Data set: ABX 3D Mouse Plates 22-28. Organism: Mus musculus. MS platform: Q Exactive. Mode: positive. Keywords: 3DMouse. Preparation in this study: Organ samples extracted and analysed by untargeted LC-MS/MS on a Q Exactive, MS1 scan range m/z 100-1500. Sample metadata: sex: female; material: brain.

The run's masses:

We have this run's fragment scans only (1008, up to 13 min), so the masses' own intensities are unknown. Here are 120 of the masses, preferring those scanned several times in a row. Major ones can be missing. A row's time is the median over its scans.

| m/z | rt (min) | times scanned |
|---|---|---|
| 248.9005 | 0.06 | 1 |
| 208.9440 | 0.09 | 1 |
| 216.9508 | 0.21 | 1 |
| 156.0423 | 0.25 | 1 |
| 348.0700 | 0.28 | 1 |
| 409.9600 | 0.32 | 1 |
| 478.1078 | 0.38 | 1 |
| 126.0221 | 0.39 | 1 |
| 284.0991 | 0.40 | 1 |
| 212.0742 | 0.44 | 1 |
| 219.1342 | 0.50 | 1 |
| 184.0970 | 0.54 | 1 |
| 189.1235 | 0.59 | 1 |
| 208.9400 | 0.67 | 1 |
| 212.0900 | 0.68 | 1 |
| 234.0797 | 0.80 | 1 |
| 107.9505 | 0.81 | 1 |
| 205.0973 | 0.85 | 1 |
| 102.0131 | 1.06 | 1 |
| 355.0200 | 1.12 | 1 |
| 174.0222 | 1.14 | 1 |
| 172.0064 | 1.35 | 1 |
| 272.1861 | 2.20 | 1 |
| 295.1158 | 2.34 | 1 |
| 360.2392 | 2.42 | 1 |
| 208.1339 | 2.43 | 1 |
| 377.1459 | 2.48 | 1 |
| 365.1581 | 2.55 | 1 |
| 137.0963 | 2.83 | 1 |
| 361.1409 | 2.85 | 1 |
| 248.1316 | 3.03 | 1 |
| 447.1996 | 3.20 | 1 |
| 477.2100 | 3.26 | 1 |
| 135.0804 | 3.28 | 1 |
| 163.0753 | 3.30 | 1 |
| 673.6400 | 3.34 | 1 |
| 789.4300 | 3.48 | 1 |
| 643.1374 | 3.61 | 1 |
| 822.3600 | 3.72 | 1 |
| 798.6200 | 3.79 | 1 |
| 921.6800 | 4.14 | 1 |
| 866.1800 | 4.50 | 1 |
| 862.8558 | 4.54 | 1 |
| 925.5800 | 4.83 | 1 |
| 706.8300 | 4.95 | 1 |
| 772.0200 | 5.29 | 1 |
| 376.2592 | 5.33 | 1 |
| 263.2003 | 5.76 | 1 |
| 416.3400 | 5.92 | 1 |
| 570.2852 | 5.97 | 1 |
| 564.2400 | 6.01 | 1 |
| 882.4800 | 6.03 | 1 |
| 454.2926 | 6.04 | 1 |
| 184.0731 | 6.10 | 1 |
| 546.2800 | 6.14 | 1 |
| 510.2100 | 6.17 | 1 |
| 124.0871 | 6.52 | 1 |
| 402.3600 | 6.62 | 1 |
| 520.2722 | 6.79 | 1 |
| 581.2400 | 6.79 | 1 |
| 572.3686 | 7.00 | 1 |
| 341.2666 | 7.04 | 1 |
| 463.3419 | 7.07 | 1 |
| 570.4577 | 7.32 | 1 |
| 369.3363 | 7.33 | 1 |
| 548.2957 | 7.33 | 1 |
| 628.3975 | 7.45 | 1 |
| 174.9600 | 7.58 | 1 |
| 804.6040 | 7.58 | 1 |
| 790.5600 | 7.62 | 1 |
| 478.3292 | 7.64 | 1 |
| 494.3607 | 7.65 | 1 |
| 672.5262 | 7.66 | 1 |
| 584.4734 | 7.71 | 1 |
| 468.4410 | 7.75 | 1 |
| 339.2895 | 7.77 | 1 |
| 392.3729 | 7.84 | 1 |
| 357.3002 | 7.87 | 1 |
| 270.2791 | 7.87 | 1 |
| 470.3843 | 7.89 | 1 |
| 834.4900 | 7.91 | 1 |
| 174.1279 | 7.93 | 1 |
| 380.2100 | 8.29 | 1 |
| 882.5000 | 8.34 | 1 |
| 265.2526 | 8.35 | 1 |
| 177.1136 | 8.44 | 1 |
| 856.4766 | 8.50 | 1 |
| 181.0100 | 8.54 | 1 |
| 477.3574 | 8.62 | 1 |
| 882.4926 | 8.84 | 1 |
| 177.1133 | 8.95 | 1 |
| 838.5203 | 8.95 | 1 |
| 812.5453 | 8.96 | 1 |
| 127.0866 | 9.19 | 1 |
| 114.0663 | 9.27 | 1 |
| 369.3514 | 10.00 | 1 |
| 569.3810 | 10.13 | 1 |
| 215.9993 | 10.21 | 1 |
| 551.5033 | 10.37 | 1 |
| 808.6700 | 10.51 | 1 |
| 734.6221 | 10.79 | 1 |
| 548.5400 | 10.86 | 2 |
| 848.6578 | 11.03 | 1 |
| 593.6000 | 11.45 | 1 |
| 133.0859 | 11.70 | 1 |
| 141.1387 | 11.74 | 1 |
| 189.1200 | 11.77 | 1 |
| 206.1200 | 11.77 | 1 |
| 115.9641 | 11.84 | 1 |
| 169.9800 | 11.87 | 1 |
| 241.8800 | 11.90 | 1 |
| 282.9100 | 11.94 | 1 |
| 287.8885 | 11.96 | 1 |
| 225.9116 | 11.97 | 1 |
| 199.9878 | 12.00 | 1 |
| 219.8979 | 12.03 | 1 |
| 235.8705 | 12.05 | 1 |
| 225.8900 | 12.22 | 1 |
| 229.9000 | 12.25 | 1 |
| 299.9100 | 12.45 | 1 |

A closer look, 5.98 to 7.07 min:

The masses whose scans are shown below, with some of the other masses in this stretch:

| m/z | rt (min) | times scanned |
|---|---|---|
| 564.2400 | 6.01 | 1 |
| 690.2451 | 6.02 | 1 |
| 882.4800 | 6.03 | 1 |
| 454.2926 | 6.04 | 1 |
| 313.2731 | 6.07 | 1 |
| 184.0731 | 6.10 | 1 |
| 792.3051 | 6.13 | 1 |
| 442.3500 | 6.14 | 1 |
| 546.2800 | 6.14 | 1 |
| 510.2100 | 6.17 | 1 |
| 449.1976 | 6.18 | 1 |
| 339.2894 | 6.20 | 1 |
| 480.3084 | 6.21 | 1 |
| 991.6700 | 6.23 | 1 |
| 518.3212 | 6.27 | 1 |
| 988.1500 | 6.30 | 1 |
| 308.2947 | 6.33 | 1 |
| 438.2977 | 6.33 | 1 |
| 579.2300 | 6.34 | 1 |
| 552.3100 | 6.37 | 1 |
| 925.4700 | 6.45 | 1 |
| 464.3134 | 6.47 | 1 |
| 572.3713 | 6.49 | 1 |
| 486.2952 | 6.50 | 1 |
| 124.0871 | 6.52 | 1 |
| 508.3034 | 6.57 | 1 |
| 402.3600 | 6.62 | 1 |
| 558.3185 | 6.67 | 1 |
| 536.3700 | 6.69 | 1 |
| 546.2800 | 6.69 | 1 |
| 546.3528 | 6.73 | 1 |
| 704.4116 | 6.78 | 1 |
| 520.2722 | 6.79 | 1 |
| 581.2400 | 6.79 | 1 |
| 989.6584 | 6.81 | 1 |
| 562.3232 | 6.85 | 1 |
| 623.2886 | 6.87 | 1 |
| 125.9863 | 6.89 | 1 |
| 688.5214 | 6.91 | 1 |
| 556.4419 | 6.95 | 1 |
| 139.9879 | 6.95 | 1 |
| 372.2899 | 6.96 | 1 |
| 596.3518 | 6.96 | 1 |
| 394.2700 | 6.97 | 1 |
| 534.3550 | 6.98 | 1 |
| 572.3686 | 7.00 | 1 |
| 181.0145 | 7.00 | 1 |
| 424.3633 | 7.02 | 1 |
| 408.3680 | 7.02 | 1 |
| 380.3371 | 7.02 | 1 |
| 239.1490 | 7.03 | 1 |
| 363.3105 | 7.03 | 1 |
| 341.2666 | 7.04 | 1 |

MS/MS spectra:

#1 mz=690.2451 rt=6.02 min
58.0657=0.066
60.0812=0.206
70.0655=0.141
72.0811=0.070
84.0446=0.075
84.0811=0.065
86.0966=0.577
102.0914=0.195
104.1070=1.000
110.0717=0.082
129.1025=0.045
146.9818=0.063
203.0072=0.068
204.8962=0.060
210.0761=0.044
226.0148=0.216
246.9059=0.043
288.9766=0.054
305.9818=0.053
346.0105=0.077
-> By mass alone: 104.1070 C5H14NO+, 102.0914 C5H12NO+, 86.0966 C5H12N+, 84.0811 C5H10N+, 84.0446 C4H6NO+, 72.0811 C4H10N+, 70.0655 C4H8N+, 60.0812 C3H10N+, 58.0657 C3H8N+. Formula: undetermined. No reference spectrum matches.

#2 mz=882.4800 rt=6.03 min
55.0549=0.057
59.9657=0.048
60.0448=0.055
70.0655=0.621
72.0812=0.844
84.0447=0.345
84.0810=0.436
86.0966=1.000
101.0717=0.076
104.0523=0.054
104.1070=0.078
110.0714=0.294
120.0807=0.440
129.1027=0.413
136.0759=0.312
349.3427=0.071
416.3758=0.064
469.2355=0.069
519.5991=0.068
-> By mass alone: 136.0759 C8H10NO+, 129.1027 C6H13N2O+, 120.0807 C8H10N+, 110.0714 C5H8N3+, 104.1070 C5H14NO+, 101.0717 C4H9N2O+, 86.0966 C5H12N+, 84.0810 C5H10N+, 84.0447 C4H6NO+, 72.0812 C4H10N+, 70.0655 C4H8N+, 60.0448 C2H6NO+, 55.0549 C4H7+. Formula: undetermined. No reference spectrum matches.

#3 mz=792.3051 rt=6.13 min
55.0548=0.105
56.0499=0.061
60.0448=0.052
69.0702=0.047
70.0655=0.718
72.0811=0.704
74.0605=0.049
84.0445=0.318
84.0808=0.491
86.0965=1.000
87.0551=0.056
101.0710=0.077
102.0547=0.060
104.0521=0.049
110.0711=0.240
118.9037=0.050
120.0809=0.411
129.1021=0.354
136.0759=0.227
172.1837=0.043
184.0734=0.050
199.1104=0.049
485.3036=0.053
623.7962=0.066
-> By mass alone: 136.0759 C8H10NO+, 120.0809 C8H10N+, 110.0711 C5H8N3+, 102.0547 C4H8NO2+, 101.0710 C4H9N2O+, 87.0551 C3H7N2O+, 86.0965 C5H12N+, 84.0808 C5H10N+, 84.0445 C4H6NO+, 72.0811 C4H10N+, 70.0655 C4H8N+, 60.0448 C2H6NO+, 56.0499 C3H6N+, 55.0548 C4H7+. Formula: undetermined. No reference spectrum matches.

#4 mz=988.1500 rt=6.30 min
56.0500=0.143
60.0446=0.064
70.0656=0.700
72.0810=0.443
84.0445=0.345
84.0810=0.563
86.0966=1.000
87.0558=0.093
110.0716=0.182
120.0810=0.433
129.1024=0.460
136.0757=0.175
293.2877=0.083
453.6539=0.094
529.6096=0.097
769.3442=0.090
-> By mass alone: 136.0757 C8H10NO+, 129.1024 C6H13N2O+, 120.0810 C8H10N+, 110.0716 C5H8N3+, 87.0558 C3H7N2O+, 86.0966 C5H12N+, 84.0810 C5H10N+, 84.0445 C4H6NO+, 72.0810 C4H10N+, 70.0656 C4H8N+, 60.0446 C2H6NO+, 56.0500 C3H6N+. Formula: undetermined. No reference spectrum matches.

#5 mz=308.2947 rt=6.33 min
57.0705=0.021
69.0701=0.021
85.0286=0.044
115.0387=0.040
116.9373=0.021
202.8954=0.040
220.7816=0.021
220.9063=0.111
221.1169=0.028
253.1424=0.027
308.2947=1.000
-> By mass alone: 85.0286 C4H5O2+, 69.0701 C5H9+, 57.0705 C4H9+. Formula: undetermined. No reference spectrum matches.

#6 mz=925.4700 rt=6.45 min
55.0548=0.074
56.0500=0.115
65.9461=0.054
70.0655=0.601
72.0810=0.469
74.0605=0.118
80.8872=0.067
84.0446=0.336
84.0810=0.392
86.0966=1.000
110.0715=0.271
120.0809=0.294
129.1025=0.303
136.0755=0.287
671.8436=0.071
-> By mass alone: 129.1025 C6H13N2O+, 120.0809 C8H10N+, 110.0715 C5H8N3+, 86.0966 C5H12N+, 84.0810 C5H10N+, 84.0446 C4H6NO+, 74.0605 C3H8NO+, 72.0810 C4H10N+, 70.0655 C4H8N+, 56.0500 C3H6N+, 55.0548 C4H7+. Formula: undetermined. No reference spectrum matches.

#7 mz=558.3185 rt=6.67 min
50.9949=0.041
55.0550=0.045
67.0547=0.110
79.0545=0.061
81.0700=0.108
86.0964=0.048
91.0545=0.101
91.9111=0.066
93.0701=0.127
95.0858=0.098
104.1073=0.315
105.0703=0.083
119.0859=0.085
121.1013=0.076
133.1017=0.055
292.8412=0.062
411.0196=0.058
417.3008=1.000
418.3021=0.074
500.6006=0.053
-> Ion C28H49NO8P+, likely [M+H]+ of C28H48NO8P; structure open. (p = 0.94). Likely class: Glycerophospholipids.
Fragment ions:
  m/z 417.3008 C26H41O4+
  m/z 133.1017 C10H13+
  m/z 121.1013 C9H13+
  m/z 119.0859 C9H11+
  m/z 105.0703 C8H9+
  m/z 104.1073 C5H14NO+
  m/z 95.0858 C7H11+
  m/z 93.0701 C7H9+
  m/z 91.0545 C7H7+
  m/z 86.0964 C5H12N+
  m/z 81.0700 C6H9+
  m/z 79.0545 C6H7+
  m/z 67.0547 C5H7+
  m/z 55.0550 C4H7+

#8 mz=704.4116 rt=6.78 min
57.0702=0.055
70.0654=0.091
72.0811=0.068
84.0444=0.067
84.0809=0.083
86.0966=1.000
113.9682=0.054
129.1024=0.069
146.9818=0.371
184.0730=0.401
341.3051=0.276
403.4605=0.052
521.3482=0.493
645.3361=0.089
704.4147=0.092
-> A weak lead: PC 25:1;O3, C33H64NO11P, [M+Na]+. (p = 0.56).
Fragment ions:
  m/z 704.4147 C33H64NNaO11P+ precursor
  m/z 645.3361 C30H55NaO11P+
  m/z 521.3482 C30H49O7+
  m/z 341.3051 C21H41O3+
  m/z 146.9818 C2H5NaO4P+
  m/z 86.0966 C5H12N+
  m/z 84.0809 C5H10N+
  m/z 84.0444 C4H6NO+
  m/z 72.0811 C4H10N+
  m/z 70.0654 C4H8N+
  m/z 57.0702 C4H9+

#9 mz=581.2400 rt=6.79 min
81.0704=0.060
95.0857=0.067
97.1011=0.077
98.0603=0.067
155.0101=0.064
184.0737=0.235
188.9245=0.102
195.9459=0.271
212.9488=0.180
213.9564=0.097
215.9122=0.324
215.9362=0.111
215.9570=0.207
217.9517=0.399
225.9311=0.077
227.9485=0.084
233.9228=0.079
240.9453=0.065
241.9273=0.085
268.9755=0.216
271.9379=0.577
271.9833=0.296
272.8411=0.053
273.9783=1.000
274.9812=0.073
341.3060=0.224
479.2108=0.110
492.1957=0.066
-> By mass alone: 98.0603 C5H8NO+, 97.1011 C7H13+, 95.0857 C7H11+, 81.0704 C6H9+. Formula: undetermined. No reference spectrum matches.

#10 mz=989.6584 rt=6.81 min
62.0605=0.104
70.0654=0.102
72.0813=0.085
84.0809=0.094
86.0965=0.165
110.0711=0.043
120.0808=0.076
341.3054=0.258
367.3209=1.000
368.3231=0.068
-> By mass alone: 120.0808 C8H10N+, 86.0965 C5H12N+, 84.0809 C5H10N+, 72.0813 C4H10N+, 70.0654 C4H8N+, 62.0605 C2H8NO+. Formula: undetermined. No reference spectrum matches.

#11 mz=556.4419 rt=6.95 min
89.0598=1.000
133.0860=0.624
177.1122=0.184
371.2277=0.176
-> [M+NH4]+ of C28H58O9; probably Octaethylene glycol monododecyl ether, CCCCCCCCCCCCOCCOCCOCCOCCOCCOCCOCCOCCO or a near isomer. (p = 0.74).
Fragment ions:
  m/z 371.2277 C16H35O9+
  m/z 177.1122 C8H17O4+
  m/z 133.0860 C6H13O3+
  m/z 89.0598 C4H9O2+

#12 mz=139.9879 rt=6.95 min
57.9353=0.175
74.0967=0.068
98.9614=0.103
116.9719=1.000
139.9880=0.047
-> Likely inorganic or metal-containing ion. This scan alone may not settle the call. (p = 0.78)

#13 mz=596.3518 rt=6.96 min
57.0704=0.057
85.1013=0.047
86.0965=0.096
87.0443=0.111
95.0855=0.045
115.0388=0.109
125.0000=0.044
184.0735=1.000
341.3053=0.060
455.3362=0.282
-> By mass alone: 115.0388 C5H7O3+, 87.0443 C4H7O2+, 86.0965 C5H12N+, 57.0704 C4H9+. Formula: undetermined. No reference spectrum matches.

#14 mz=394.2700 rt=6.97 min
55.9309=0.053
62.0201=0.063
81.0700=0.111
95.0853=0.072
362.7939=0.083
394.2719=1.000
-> Tentative composition C24H37NNaO2+. This ion alone may not settle the call.

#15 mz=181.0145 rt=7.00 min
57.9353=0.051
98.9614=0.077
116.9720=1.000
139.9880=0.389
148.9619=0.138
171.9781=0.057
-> Likely inorganic or metal-containing ion. (p = 0.80)

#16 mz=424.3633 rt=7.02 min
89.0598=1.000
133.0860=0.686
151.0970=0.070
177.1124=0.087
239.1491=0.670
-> [M+NH4]+ of C22H46O6; probably Laureth-5, CCCCCCCCCCCCOCCOCCOCCOCCOCCO or a near isomer. (p = 0.78).
Ranked candidates for C22H46O6 [M+NH4]+:
  Laureth-5, CCCCCCCCCCCCOCCOCCOCCOCCOCCO (49%)
  CCCCCCCCCCC(C)OCCOCCOCCOCCOCCO (17%)
  CCCCCCCCCC(CC)OCCOCCOCCOCCOCCO (9%)
  CCCCCCCC(CCCC)OCCOCCOCCOCCOCCO (4%)
  none of these (21%)
Fragment ions:
  m/z 239.1491 C10H23O6+
  m/z 151.0970 C6H15O4+

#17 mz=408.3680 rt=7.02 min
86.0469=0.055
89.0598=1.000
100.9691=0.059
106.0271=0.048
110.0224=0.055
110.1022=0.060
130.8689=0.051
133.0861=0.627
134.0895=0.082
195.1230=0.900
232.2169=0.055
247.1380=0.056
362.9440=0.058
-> Tentatively 2-[2-[2-(2-tetradecoxyethoxy)ethoxy]ethoxy]ethanol, CCCCCCCCCCCCCCOCCOCCOCCOCCO or a related isomer (C22H46O5, [M+NH4]+). (p = 0.62). Likely class: Organooxygen compounds.
Fragment ions:
  m/z 195.1230 C8H19O5+

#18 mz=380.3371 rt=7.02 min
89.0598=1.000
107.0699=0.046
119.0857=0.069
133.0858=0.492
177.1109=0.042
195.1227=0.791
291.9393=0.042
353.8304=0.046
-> Tentatively 3,6,9,12-Tetraoxatetracosan-1-ol, CCCCCCCCCCCCOCCOCCOCCOCCO or a related isomer (C20H42O5, [M+NH4]+). (p = 0.68). Likely class: Organooxygen compounds.
Fragment ions:
  m/z 195.1227 C8H19O5+
  m/z 119.0857 C9H11+
  m/z 107.0699 C4H11O3+

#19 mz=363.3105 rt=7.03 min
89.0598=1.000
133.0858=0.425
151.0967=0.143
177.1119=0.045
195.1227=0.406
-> Comes out with scan 18, and together they fit one molecule, C20H42O5, as [M+NH4]+ there and [M+H]+ here. Tentatively 3,6,9,12-Tetraoxatetracosan-1-ol, CCCCCCCCCCCCOCCOCCOCCOCCO or a related isomer (C20H42O5, [M+H]+). (p = 0.50). Likely class: Organooxygen compounds.
Fragment ions:
  m/z 195.1227 C8H19O5+
  m/z 151.0967 C6H15O4+

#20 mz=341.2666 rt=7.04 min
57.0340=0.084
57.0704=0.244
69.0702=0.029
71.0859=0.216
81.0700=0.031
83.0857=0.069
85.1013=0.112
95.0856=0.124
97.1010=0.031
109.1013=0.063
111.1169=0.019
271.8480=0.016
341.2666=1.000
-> Tentatively Triethylene Glycol Monododecyl Ether, CCCCCCCCCCCCOCCOCCOCCO or a related isomer (C18H38O4, [M+Na]+). This ion alone may not settle the call. (p = 0.51).
Fragment ions:
  m/z 341.2666 C18H38NaO4+ precursor
  m/z 111.1169 C8H15+
  m/z 109.1013 C8H13+
  m/z 97.1010 C7H13+
  m/z 95.0856 C7H11+
  m/z 85.1013 C6H13+
  m/z 83.0857 C6H11+
  m/z 81.0700 C6H9+
  m/z 71.0859 C5H11+
  m/z 69.0702 C5H9+
  m/z 57.0704 C4H9+
  m/z 57.0340 C3H5O+

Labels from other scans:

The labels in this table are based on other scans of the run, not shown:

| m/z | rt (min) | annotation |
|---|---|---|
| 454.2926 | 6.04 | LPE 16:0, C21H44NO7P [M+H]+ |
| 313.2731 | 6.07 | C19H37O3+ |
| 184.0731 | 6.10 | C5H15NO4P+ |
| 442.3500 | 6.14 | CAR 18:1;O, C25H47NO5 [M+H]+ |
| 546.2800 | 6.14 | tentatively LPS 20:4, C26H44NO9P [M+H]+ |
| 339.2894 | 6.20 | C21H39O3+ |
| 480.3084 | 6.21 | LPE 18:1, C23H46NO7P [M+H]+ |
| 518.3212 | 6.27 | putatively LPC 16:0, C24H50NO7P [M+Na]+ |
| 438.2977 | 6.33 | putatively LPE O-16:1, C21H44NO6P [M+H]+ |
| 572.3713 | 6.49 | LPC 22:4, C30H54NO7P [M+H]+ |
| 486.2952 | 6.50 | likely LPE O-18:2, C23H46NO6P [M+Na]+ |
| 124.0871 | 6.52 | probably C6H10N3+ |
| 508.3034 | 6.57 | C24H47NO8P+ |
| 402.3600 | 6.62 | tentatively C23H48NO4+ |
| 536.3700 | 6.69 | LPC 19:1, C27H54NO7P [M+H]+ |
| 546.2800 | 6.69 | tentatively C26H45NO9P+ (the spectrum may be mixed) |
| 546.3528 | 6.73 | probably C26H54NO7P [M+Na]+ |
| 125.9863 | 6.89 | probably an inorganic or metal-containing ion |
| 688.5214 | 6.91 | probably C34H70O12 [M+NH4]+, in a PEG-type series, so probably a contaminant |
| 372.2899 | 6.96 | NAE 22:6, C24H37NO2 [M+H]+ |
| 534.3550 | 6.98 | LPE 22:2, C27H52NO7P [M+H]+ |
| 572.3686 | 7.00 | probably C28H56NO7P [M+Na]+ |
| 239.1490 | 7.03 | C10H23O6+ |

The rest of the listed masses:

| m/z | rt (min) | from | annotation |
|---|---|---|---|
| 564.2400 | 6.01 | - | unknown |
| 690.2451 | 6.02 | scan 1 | unknown |
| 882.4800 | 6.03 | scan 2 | unknown |
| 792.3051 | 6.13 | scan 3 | unknown |
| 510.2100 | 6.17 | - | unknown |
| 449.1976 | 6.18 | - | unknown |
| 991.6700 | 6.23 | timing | probably [2M+H]+ of the molecule that gives 518.3212 (putatively LPC 16:0) |
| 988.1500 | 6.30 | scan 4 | unknown |
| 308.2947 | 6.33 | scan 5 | unknown |
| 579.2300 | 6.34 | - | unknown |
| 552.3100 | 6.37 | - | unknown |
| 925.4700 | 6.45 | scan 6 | unknown |
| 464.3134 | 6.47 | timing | probably [M+H]+ of the molecule that gives 486.2952 (likely LPE O-18:2) |
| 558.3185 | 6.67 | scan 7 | probably C28H48NO8P [M+H]+ |
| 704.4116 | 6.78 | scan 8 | tentatively PC 25:1;O3, C33H64NO11P [M+Na]+ |
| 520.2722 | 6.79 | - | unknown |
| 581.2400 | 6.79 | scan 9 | unknown |
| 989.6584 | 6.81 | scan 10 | unknown |
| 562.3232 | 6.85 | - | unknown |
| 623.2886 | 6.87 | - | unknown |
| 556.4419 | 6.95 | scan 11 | likely Octaethylene glycol monododecyl ether or an isomer, C28H58O9 [M+NH4]+, usually a lab contaminant |
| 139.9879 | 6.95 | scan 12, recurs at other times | probably an inorganic or metal-containing ion (perhaps background, or a peak's tail) |
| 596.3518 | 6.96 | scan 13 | unknown |
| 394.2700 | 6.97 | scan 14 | tentatively C24H37NNaO2+ |
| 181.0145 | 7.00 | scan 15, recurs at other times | probably an inorganic or metal-containing ion (perhaps background, or a peak's tail) |
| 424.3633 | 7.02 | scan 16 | likely Laureth-5 or an isomer, C22H46O6 [M+NH4]+, usually a lab contaminant |
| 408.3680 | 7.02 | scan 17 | tentatively 2-[2-[2-(2-tetradecoxyethoxy)ethoxy]ethoxy]ethanol or an isomer, C22H46O5 [M+NH4]+, usually a lab contaminant |
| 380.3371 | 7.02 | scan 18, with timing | probably [M+NH4]+ of the molecule that gives 363.3105 (tentatively 3,6,9,12-Tetraoxatetracosan-1-ol or an isomer), usually a lab contaminant |
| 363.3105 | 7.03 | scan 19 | tentatively 3,6,9,12-Tetraoxatetracosan-1-ol or an isomer, C20H42O5 [M+H]+, usually a lab contaminant |
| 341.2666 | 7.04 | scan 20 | tentatively Triethylene Glycol Monododecyl Ether or an isomer, C18H38O4 [M+Na]+, usually a lab contaminant |

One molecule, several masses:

- At 6.27 min, 2 masses probably come from one molecule, putatively LPC 16:0 (C24H50NO7P): 518.3212 [M+Na]+ and 991.6700 [2M+H]+.
- At 6.50 min, 2 masses probably come from one molecule, likely LPE O-18:2 (C23H46NO6P): 486.2952 [M+Na]+ and 464.3134 [M+H]+.
- At 7.03 min, 2 masses probably come from one molecule, tentatively 3,6,9,12-Tetraoxatetracosan-1-ol or an isomer (C20H42O5), usually a lab contaminant: 363.3105 [M+H]+ and 380.3371 [M+NH4]+.